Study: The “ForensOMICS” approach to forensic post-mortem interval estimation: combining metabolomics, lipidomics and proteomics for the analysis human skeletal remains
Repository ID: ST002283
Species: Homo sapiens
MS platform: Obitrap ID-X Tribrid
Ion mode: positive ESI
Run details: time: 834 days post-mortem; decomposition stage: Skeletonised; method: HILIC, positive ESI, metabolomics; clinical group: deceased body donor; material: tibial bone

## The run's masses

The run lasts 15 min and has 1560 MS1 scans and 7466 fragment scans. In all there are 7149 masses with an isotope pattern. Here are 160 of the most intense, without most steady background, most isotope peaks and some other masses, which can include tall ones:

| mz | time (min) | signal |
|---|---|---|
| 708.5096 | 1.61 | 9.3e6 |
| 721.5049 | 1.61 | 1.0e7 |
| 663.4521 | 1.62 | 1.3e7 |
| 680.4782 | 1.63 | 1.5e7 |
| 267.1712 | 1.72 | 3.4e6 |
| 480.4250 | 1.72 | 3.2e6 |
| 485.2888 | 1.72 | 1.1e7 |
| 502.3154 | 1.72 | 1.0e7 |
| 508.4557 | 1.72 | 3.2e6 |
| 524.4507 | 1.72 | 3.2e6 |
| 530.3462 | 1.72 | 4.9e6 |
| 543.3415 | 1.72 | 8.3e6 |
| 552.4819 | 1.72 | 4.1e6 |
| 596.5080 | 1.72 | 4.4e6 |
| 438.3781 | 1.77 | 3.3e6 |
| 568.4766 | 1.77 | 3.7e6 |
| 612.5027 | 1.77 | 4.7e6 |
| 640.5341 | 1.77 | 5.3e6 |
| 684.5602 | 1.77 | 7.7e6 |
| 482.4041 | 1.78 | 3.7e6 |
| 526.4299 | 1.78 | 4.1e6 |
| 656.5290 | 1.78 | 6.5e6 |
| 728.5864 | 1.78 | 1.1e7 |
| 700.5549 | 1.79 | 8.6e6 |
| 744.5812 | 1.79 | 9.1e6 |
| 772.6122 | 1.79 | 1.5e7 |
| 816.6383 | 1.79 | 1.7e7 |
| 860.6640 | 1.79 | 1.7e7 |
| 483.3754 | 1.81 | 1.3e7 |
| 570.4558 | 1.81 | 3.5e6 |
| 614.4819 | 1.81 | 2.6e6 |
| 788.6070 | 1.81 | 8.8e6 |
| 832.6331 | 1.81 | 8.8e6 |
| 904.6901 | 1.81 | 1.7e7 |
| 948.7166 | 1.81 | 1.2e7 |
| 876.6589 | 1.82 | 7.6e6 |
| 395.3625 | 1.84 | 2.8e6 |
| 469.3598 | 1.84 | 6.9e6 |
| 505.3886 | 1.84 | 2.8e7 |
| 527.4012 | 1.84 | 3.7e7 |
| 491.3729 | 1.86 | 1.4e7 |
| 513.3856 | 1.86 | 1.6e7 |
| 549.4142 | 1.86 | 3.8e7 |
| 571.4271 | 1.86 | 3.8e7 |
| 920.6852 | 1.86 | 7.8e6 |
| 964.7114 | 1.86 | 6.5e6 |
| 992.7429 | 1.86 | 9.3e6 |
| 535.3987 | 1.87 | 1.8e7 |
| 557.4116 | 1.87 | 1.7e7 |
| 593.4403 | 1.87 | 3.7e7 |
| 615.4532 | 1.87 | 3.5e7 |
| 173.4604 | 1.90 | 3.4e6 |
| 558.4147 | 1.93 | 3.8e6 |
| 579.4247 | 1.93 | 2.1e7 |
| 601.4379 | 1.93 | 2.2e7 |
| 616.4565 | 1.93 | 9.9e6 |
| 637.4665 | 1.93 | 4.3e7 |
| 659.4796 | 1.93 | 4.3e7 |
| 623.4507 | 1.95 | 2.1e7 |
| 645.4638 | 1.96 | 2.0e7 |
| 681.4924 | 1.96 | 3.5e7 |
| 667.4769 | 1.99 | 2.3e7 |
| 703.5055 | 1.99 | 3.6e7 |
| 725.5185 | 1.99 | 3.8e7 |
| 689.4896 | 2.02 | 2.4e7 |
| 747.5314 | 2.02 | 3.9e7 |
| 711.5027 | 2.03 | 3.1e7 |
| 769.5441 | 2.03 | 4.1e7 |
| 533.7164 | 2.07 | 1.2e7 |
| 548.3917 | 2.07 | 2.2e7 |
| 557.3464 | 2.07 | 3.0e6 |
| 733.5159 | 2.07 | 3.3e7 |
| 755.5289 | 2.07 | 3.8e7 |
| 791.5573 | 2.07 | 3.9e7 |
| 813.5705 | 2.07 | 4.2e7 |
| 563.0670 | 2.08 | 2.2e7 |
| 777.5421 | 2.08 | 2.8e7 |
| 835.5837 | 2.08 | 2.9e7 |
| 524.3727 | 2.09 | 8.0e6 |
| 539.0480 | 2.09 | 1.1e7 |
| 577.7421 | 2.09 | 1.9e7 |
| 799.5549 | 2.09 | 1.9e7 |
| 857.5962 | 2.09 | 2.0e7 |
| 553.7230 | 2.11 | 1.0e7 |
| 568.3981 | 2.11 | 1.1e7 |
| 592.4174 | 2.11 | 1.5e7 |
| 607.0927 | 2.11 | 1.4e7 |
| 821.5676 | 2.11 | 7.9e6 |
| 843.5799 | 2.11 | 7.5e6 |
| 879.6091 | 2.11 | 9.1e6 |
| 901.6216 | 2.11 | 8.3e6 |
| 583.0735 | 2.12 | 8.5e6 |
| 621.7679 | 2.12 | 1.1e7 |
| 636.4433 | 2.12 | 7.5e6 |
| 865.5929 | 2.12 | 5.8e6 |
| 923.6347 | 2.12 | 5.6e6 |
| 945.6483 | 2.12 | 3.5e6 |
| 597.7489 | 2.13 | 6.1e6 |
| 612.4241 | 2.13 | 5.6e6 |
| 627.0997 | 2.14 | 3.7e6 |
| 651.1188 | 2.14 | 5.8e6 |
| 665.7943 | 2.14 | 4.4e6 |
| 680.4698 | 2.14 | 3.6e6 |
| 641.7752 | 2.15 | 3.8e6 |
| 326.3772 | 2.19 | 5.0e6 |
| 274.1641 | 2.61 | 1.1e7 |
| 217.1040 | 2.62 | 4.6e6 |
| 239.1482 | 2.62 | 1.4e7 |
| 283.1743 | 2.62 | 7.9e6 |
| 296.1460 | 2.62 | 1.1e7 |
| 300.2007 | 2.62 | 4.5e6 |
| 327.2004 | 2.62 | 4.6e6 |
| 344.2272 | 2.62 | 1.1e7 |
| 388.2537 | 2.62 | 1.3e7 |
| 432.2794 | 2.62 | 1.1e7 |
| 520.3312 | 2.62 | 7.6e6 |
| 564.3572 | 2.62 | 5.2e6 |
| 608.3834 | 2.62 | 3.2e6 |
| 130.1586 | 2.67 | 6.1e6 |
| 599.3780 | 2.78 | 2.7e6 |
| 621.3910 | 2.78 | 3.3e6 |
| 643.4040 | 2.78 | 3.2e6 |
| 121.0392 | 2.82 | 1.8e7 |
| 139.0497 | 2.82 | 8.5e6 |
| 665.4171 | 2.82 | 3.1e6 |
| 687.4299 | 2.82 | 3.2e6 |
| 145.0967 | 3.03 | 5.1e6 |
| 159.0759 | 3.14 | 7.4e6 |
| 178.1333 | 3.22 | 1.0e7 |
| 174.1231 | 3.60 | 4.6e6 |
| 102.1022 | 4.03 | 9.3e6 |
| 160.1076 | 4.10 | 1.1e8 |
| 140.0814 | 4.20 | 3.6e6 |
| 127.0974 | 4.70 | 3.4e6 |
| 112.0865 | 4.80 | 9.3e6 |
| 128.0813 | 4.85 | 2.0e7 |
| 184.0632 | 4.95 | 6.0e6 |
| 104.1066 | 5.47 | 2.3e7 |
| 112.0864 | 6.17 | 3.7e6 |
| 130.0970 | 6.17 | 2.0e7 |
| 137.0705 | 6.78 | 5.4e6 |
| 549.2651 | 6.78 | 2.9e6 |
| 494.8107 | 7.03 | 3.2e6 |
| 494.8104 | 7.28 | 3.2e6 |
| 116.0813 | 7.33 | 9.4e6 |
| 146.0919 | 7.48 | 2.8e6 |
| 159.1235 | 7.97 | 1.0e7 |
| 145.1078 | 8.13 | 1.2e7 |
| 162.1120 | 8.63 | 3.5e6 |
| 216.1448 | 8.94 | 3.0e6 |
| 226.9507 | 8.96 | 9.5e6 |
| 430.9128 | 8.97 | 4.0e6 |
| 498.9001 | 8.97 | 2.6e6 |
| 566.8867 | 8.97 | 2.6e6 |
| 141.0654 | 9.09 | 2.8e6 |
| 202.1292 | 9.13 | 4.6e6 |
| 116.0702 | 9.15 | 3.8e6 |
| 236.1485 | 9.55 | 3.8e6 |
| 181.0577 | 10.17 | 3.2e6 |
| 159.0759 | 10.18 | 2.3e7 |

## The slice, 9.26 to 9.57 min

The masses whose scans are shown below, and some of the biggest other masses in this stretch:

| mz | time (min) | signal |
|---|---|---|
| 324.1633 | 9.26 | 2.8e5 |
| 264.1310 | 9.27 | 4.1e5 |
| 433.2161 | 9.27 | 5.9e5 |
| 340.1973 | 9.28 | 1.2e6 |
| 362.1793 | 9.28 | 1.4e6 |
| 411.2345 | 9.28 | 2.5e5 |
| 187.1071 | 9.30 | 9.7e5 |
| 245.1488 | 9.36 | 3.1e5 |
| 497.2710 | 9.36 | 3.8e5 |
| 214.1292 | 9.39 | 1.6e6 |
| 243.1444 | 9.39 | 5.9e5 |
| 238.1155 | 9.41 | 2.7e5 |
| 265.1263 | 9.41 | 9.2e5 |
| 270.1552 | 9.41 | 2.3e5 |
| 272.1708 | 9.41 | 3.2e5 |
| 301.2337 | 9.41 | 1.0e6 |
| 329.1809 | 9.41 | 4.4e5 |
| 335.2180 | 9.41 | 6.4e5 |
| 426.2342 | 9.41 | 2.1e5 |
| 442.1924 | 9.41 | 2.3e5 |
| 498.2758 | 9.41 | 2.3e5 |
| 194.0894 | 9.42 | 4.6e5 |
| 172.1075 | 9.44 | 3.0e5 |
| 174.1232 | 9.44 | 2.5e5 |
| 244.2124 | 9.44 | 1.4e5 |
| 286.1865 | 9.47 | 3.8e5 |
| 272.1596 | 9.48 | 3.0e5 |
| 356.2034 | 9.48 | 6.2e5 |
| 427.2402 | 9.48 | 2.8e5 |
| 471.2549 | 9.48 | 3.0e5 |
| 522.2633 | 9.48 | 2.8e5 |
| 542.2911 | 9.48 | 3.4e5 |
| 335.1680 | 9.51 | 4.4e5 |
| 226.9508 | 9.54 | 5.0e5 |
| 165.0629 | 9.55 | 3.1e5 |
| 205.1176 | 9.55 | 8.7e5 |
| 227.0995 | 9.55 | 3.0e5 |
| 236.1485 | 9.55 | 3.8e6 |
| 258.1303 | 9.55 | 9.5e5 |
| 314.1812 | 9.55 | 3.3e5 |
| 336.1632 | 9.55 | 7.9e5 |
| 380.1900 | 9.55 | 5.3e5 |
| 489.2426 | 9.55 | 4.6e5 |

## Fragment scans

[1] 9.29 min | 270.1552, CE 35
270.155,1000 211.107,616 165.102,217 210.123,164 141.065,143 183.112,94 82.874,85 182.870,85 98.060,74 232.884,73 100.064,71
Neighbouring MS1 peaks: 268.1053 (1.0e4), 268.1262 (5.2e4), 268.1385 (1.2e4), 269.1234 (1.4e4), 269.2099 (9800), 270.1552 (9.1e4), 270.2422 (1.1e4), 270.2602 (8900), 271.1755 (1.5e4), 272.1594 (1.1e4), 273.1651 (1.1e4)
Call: Ion C11H20N5O3+, likely [M+H]+ of C11H19N5O3; structure open. Class: Carboxylic acids and derivatives.
Structure candidates for C11H19N5O3 [M+H]+, most likely first:
  N=C(N)NCCCC1NC(=O)C2CC(O)CN2C1=O (in silico) 20%
  none of these 80%
Peak assignments:
  98.060 = C5H8NO+
  141.065 = C6H9N2O2+
  165.102 = C9H13N2O+
  183.112 = C9H15N2O2+
  210.123 = C10H16N3O2+
  211.107 = C10H15N2O3+
  270.155 = precursor

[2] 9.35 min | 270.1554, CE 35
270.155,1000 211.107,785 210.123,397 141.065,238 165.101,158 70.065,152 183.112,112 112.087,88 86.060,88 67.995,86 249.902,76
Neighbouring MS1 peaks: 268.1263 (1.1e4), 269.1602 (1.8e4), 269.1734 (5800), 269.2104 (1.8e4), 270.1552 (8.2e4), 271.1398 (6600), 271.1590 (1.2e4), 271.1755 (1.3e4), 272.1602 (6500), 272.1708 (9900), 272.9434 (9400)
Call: Ion C11H20N5O3+, likely [M+H]+ of C11H19N5O3; structure open. Class: Carboxylic acids and derivatives.
Structure candidates for C11H19N5O3 [M+H]+, most likely first:
  N=C(N)NCCCC1NC(=O)C2CC(O)CN2C1=O (in silico) 20%
  none of these 80%
Peak assignments:
  70.065 = C4H8N+
  86.060 = C4H8NO+
  112.087 = C5H10N3+
  141.065 = C6H9N2O2+
  165.101 = C9H13N2O+
  183.112 = C9H15N2O2+
  210.123 = C10H16N3O2+
  211.107 = C10H15N2O3+
  270.155 = precursor

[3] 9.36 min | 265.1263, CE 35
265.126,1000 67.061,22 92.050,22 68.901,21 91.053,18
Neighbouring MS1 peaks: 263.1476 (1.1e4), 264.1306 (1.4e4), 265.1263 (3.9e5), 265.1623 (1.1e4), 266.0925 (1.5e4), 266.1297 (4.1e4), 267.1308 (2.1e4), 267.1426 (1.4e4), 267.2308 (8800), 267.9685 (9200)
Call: The ion is C10H18N4NaO3+. Another ion of the same compound would help confirm this.

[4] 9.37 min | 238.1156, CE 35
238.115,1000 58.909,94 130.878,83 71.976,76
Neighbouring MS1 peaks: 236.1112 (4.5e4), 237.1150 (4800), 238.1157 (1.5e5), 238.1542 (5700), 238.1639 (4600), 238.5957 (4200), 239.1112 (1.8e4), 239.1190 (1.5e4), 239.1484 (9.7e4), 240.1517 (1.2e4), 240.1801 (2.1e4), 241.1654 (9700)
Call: The ion is C9H17N3NaO3+. Another ion of the same compound would help confirm this.

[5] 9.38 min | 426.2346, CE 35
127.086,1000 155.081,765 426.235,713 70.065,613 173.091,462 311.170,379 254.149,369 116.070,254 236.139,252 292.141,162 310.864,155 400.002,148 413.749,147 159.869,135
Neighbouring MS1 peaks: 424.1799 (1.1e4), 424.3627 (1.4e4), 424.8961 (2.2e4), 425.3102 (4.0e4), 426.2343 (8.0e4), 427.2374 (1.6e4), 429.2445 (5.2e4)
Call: Tentatively CC(C)C(NC(=O)C1CCCN1C(=O)CN)C(=O)NCC(=O)N1CCCC1C(=O)O or a related isomer (C19H31N5O6, [M+H]+).
Peak assignments:
  70.065 = C4H8N+
  116.070 = C5H10NO2+
  127.086 = C6H11N2O+
  155.081 = C7H11N2O2+
  173.091 = C7H13N2O3+
  236.139 = C12H18N3O2+
  254.149 = C12H20N3O3+
  292.141 = C15H20N2O4+•
  311.170 = C14H23N4O4+
  426.235 = precursor

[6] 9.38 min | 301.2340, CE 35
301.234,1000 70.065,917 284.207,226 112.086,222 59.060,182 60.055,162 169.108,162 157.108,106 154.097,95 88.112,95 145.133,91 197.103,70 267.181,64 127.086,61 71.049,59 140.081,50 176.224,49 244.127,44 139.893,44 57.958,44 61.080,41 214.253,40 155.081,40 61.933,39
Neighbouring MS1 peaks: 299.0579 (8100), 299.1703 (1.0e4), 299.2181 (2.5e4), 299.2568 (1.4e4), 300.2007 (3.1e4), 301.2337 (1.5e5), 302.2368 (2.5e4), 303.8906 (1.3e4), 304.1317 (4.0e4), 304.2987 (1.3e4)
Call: Ion C13H29N6O2+, likely [M+H]+ of C13H28N6O2; structure open. Class: Carboxylic acids and derivatives.
Structure candidates for C13H28N6O2 [M+H]+, most likely first:
  CC(C)CCNC(=O)CNC(=O)C(N)CCCN=C(N)N (in silico) 9%
  CCC(C)CNC(=O)CNC(=O)C(N)CCCN=C(N)N (in silico) 8%
  none of these 83%
Peak assignments:
  59.060 = C2H7N2+
  70.065 = C4H8N+
  71.049 = C4H7O+
  88.112 = C5H14N+
  112.086 = C5H10N3+
  127.086 = C6H11N2O+
  140.081 = C6H10N3O+
  145.133 = C7H17N2O+
  154.097 = C7H12N3O+
  155.081 = C7H11N2O2+
  157.108 = C6H13N4O+
  169.108 = C7H13N4O+
  284.207 = C13H26N5O2+
  301.234 = precursor

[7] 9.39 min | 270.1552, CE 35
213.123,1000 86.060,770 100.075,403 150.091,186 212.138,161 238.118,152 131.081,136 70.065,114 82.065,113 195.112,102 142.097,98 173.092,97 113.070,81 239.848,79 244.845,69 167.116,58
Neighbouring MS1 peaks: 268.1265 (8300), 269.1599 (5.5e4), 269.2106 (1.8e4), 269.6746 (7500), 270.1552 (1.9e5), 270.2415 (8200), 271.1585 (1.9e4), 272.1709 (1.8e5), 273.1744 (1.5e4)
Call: Ion C11H20N5O3+, likely [M+H]+ of C11H19N5O3; structure open. A better scan would help confirm this.
Peak assignments:
  70.065 = C4H8N+
  82.065 = C5H8N+
  86.060 = C4H8NO+
  100.075 = C5H10NO+
  113.070 = C5H9N2O+
  131.081 = C5H11N2O2+
  142.097 = C6H12N3O+
  150.091 = C9H12NO+
  167.116 = C9H15N2O+
  173.092 = C7H13N2O3+
  195.112 = C10H15N2O2+
  212.138 = C10H18N3O2+
  213.123 = C10H17N2O3+

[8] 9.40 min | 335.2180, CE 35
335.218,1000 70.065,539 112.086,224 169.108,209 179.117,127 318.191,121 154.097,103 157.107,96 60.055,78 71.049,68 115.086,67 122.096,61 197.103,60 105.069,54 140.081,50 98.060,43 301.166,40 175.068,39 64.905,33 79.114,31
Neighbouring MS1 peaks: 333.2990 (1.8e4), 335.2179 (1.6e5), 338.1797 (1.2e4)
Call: Ion C16H27N6O2+, likely [M+H]+ of C16H26N6O2; structure open. Class: Carboxylic acids and derivatives.
Structure candidates for C16H26N6O2 [M+H]+, most likely first:
  NC(N)=NCCCC(N)C(=O)NCC(=O)NCCc1ccccc1 (in silico) 22%
  none of these 78%
Peak assignments:
  70.065 = C4H8N+
  71.049 = C4H7O+
  98.060 = C5H8NO+
  105.069 = C8H9+
  112.086 = C5H10N3+
  115.086 = C5H11N2O+
  122.096 = C8H12N+
  140.081 = C6H10N3O+
  154.097 = C7H12N3O+
  157.107 = C6H13N4O+
  169.108 = C7H13N4O+
  179.117 = C10H15N2O+
  197.103 = C8H13N4O2+
  318.191 = C16H24N5O2+
  335.218 = precursor

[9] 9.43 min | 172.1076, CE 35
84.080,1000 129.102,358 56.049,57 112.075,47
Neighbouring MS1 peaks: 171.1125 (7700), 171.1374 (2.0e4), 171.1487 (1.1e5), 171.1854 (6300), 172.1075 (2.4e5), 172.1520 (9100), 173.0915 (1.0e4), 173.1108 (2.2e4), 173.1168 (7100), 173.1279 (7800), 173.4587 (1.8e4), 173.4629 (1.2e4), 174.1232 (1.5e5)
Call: Ion C7H14N3O2+, likely [M+H]+ of C7H13N3O2; structure open.
Structure candidates for C7H13N3O2 [M+H]+, most likely first:
  (2-oxoazepan-3-yl)urea, NC(=O)NC1CCCCNC1=O (in silico) 10%
  none of these 90%
Peak assignments:
  56.049 = C3H6N+
  84.080 = C5H10N+
  112.075 = C6H10NO+
  129.102 = C6H13N2O+

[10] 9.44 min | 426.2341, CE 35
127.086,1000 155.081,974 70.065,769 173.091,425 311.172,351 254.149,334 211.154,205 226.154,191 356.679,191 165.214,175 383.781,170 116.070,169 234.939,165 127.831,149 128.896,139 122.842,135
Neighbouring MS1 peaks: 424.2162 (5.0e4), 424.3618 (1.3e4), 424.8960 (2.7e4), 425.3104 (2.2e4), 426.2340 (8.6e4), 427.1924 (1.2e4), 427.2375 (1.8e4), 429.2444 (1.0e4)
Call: No annotation.

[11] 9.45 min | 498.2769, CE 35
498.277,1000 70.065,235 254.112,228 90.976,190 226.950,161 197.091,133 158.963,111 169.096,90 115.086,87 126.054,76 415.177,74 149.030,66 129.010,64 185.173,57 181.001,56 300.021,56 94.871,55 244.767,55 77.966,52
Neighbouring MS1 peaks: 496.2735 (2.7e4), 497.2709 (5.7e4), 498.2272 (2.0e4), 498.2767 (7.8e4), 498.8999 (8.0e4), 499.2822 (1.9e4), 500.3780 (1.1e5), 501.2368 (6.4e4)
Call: Unassigned. The spectrum may be mixed.

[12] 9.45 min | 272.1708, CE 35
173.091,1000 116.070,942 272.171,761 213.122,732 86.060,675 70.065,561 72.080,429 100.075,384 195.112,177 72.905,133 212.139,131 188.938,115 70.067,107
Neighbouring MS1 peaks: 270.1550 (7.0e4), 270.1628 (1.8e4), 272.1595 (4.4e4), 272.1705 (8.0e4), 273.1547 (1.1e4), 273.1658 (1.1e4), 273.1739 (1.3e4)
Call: Best ion formula, uncertain: C11H22N5O3+. Class: Carboxylic acids and derivatives.
Peak assignments:
  70.065 = C4H8N+
  72.080 = C4H10N+
  86.060 = C4H8NO+
  100.075 = C5H10NO+
  116.070 = C5H10NO2+
  173.091 = C7H13N2O3+
  195.112 = C10H15N2O2+
  212.139 = C10H18N3O2+
  213.122 = C10H17N2O3+
  272.171 = precursor

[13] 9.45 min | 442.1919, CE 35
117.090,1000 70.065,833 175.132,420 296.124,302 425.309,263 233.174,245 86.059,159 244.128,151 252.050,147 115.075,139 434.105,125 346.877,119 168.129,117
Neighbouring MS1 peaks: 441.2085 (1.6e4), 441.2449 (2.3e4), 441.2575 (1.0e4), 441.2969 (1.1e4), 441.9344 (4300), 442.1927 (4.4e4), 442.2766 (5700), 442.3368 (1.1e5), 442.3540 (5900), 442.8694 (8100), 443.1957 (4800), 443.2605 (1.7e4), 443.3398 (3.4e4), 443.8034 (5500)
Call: Ion C18H28N5O8+, likely [M+H]+ of C18H27N5O8; structure open. The spectrum may be mixed.
Structure candidates for C18H27N5O8 [M+H]+, most likely first:
  NC(=O)CCC(NC(=O)C1CCCN1C(=O)C(CO)NC(=O)C1CCC(=O)N1)C(=O)O (in silico) 13%
  none of these 87%
Peak assignments:
  70.065 = C4H8N+
  86.059 = C4H8NO+
  115.075 = C6H11O2+
  117.090 = C6H13O2+
  175.132 = C9H19O3+
  233.174 = C12H25O4+
  244.128 = C10H18N3O4+
  252.050 = C11H10NO6+

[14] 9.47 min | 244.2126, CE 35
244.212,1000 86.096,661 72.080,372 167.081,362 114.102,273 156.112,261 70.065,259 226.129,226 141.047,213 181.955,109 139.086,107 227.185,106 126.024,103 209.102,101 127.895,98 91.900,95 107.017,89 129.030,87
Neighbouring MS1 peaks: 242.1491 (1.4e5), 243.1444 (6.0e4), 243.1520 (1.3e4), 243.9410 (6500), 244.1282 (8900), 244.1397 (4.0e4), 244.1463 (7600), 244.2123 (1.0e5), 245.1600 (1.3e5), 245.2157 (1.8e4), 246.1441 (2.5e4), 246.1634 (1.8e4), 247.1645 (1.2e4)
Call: Best ion formula, uncertain: C11H26N5O+. A better scan would help confirm this.
Peak assignments:
  70.065 = C4H8N+
  72.080 = C4H10N+
  86.096 = C5H12N+
  114.102 = C5H12N3+
  156.112 = C7H14N3O+
  227.185 = C11H23N4O+
  244.212 = precursor

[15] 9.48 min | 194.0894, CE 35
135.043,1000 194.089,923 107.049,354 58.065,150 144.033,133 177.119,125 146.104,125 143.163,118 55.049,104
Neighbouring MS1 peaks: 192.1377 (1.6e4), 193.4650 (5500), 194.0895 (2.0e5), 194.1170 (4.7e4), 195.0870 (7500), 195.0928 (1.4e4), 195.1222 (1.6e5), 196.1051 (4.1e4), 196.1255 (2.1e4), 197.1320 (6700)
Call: Comes out with scan 9, and the two masses fit one molecule, C7H13N3O2, as [M+H]+ there and [M+Na]+ here. That would make the ion C7H13N3NaO2+.

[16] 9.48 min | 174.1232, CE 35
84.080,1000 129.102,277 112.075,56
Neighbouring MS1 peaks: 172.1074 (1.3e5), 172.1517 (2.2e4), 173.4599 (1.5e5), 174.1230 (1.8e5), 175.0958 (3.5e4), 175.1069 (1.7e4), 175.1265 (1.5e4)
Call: Ion C7H16N3O2+, likely [M+H]+ of C7H15N3O2; structure open. Class: Carboxylic acids and derivatives.
Peak assignments:
  84.080 = C5H10N+
  112.075 = C6H10NO+
  129.102 = C6H13N2O+

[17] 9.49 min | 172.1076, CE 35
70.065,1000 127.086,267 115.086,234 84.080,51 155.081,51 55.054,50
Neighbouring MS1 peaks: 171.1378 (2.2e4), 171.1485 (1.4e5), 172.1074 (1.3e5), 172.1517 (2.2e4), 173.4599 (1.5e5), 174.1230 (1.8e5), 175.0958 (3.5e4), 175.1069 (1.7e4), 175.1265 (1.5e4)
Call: Ion C7H14N3O2+, likely [M+H]+ of C7H13N3O2; structure open. Class: Carboxylic acids and derivatives.
Structure candidates for C7H13N3O2 [M+H]+, most likely first:
  1-(2-aminoacetyl)pyrrolidine-2-carboxamide, NCC(=O)N1CCCC1C(N)=O 25%
  N-(2-aminoacetyl)pyrrolidine-2-carboxamide, NCC(=O)NC(=O)C1CCCN1 3%
  none of these 72%
Peak assignments:
  55.054 = C4H7+
  70.065 = C4H8N+
  84.080 = C5H10N+
  115.086 = C5H11N2O+
  127.086 = C6H11N2O+
  155.081 = C7H11N2O2+

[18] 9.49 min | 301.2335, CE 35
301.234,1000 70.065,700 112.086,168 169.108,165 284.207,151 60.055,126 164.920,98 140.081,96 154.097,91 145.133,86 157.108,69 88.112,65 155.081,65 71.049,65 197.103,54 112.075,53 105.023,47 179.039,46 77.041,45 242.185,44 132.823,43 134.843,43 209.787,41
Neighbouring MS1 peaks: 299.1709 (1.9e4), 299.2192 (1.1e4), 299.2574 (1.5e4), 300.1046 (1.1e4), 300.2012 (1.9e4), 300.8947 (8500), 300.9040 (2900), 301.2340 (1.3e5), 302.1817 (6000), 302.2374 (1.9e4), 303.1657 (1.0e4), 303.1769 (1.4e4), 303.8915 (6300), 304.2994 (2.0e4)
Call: Ion C13H29N6O2+, likely [M+H]+ of C13H28N6O2; structure open. Class: Carboxylic acids and derivatives.
Structure candidates for C13H28N6O2 [M+H]+, most likely first:
  CC(C)CCNC(=O)CNC(=O)C(N)CCCN=C(N)N (in silico) 9%
  CCC(C)CNC(=O)CNC(=O)C(N)CCCN=C(N)N (in silico) 8%
  none of these 83%
Peak assignments:
  70.065 = C4H8N+
  71.049 = C4H7O+
  88.112 = C5H14N+
  112.075 = C6H10NO+
  112.086 = C5H10N3+
  140.081 = C6H10N3O+
  145.133 = C7H17N2O+
  154.097 = C7H12N3O+
  155.081 = C7H11N2O2+
  157.108 = C6H13N4O+
  169.108 = C7H13N4O+
  242.185 = C12H24N3O2+
  284.207 = C13H26N5O2+
  301.234 = precursor

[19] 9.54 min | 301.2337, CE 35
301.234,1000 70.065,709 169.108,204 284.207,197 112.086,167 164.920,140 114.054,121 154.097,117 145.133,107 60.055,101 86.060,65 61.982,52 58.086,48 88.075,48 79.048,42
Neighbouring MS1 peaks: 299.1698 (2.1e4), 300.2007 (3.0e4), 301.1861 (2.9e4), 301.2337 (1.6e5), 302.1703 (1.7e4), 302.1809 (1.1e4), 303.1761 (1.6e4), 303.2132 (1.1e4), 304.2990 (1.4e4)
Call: Ion C13H29N6O2+, likely [M+H]+ of C13H28N6O2; structure open. Class: Carboxylic acids and derivatives.
Structure candidates for C13H28N6O2 [M+H]+, most likely first:
  CC(C)CCNC(=O)CNC(=O)C(N)CCCN=C(N)N (in silico) 9%
  CCC(C)CNC(=O)CNC(=O)C(N)CCCN=C(N)N (in silico) 8%
  none of these 83%
Peak assignments:
  70.065 = C4H8N+
  86.060 = C4H8NO+
  88.075 = C4H10NO+
  112.086 = C5H10N3+
  114.054 = C5H8NO2+
  145.133 = C7H17N2O+
  154.097 = C7H12N3O+
  169.108 = C7H13N4O+
  284.207 = C13H26N5O2+
  301.234 = precursor

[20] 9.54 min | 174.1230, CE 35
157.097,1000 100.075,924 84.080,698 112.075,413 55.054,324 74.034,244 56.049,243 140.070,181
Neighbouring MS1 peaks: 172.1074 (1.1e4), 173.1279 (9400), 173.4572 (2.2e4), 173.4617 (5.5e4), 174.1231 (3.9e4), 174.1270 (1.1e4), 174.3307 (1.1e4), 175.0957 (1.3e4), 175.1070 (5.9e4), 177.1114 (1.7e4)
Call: Ion C7H16N3O2+, likely [M+H]+ of C7H15N3O2; structure open.
Peak assignments:
  55.054 = C4H7+
  56.049 = C3H6N+
  84.080 = C5H10N+
  100.075 = C5H10NO+
  112.075 = C6H10NO+
  157.097 = C7H13N2O2+

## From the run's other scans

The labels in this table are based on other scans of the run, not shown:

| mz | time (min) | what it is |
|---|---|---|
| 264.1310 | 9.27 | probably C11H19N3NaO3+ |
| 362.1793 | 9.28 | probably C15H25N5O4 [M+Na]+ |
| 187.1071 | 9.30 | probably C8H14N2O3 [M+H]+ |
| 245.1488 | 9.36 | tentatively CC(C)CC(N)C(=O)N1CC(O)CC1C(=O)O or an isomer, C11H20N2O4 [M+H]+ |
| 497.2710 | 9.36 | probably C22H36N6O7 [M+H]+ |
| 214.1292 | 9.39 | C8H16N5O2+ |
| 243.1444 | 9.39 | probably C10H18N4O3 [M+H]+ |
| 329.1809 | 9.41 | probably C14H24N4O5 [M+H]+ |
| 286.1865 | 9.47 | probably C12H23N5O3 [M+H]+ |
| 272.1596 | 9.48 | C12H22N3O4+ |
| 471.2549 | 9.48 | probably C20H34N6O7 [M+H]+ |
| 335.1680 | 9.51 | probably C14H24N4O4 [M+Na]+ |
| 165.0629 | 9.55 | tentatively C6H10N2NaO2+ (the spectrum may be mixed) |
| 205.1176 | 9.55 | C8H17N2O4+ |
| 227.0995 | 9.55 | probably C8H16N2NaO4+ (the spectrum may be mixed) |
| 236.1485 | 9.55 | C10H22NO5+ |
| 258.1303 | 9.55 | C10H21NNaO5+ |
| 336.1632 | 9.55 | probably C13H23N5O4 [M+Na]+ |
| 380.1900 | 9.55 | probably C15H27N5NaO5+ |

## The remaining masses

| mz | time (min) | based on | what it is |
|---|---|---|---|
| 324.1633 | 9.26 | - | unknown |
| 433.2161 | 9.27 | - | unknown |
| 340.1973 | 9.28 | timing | probably [M+H]+ of the molecule that gives 362.1793 (C15H25N5O4) |
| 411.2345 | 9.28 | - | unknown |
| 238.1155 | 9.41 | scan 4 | probably C9H17N3NaO3+ |
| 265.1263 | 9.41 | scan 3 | probably C10H18N4NaO3+ |
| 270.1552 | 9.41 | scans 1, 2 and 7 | probably C11H19N5O3 [M+H]+ |
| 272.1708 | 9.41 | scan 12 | tentatively C11H22N5O3+ |
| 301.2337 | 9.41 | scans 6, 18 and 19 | probably C13H28N6O2 [M+H]+ |
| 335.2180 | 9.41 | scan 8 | probably C16H26N6O2 [M+H]+ |
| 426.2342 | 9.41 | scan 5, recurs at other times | tentatively CC(C)C(NC(=O)C1CCCN1C(=O)CN)C(=O)NCC(=O)N1CCCC1C(=O)O or an isomer, C19H31N5O6 [M+H]+ (perhaps background, or a peak's tail) |
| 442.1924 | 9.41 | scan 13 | probably C18H27N5O8 [M+H]+ (the spectrum may be mixed) |
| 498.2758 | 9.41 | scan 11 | unknown |
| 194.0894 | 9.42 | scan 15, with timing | probably [M+Na]+ of the molecule that gives 172.1075 (C7H13N3O2) |
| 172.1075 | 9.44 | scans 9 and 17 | probably C7H13N3O2 [M+H]+ |
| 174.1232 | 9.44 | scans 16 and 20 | probably C7H15N3O2 [M+H]+ |
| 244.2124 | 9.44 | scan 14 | tentatively C11H26N5O+ |
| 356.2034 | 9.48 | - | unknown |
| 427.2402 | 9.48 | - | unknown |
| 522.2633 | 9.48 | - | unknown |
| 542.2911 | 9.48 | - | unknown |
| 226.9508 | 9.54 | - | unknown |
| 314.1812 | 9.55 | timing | probably [M+H]+ of the molecule that gives 336.1632 (C13H23N5O4) |
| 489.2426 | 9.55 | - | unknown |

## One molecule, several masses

- At 9.28 min, 2 masses probably come from one molecule, C15H25N5O4: 362.1793 [M+Na]+ and 340.1973 [M+H]+.
- At 9.44 min, 2 masses probably come from one molecule, C7H13N3O2: 172.1075 [M+H]+ and 194.0894 [M+Na]+.
- At 9.55 min, 2 masses probably come from one molecule, C13H23N5O4: 336.1632 [M+Na]+ and 314.1812 [M+H]+.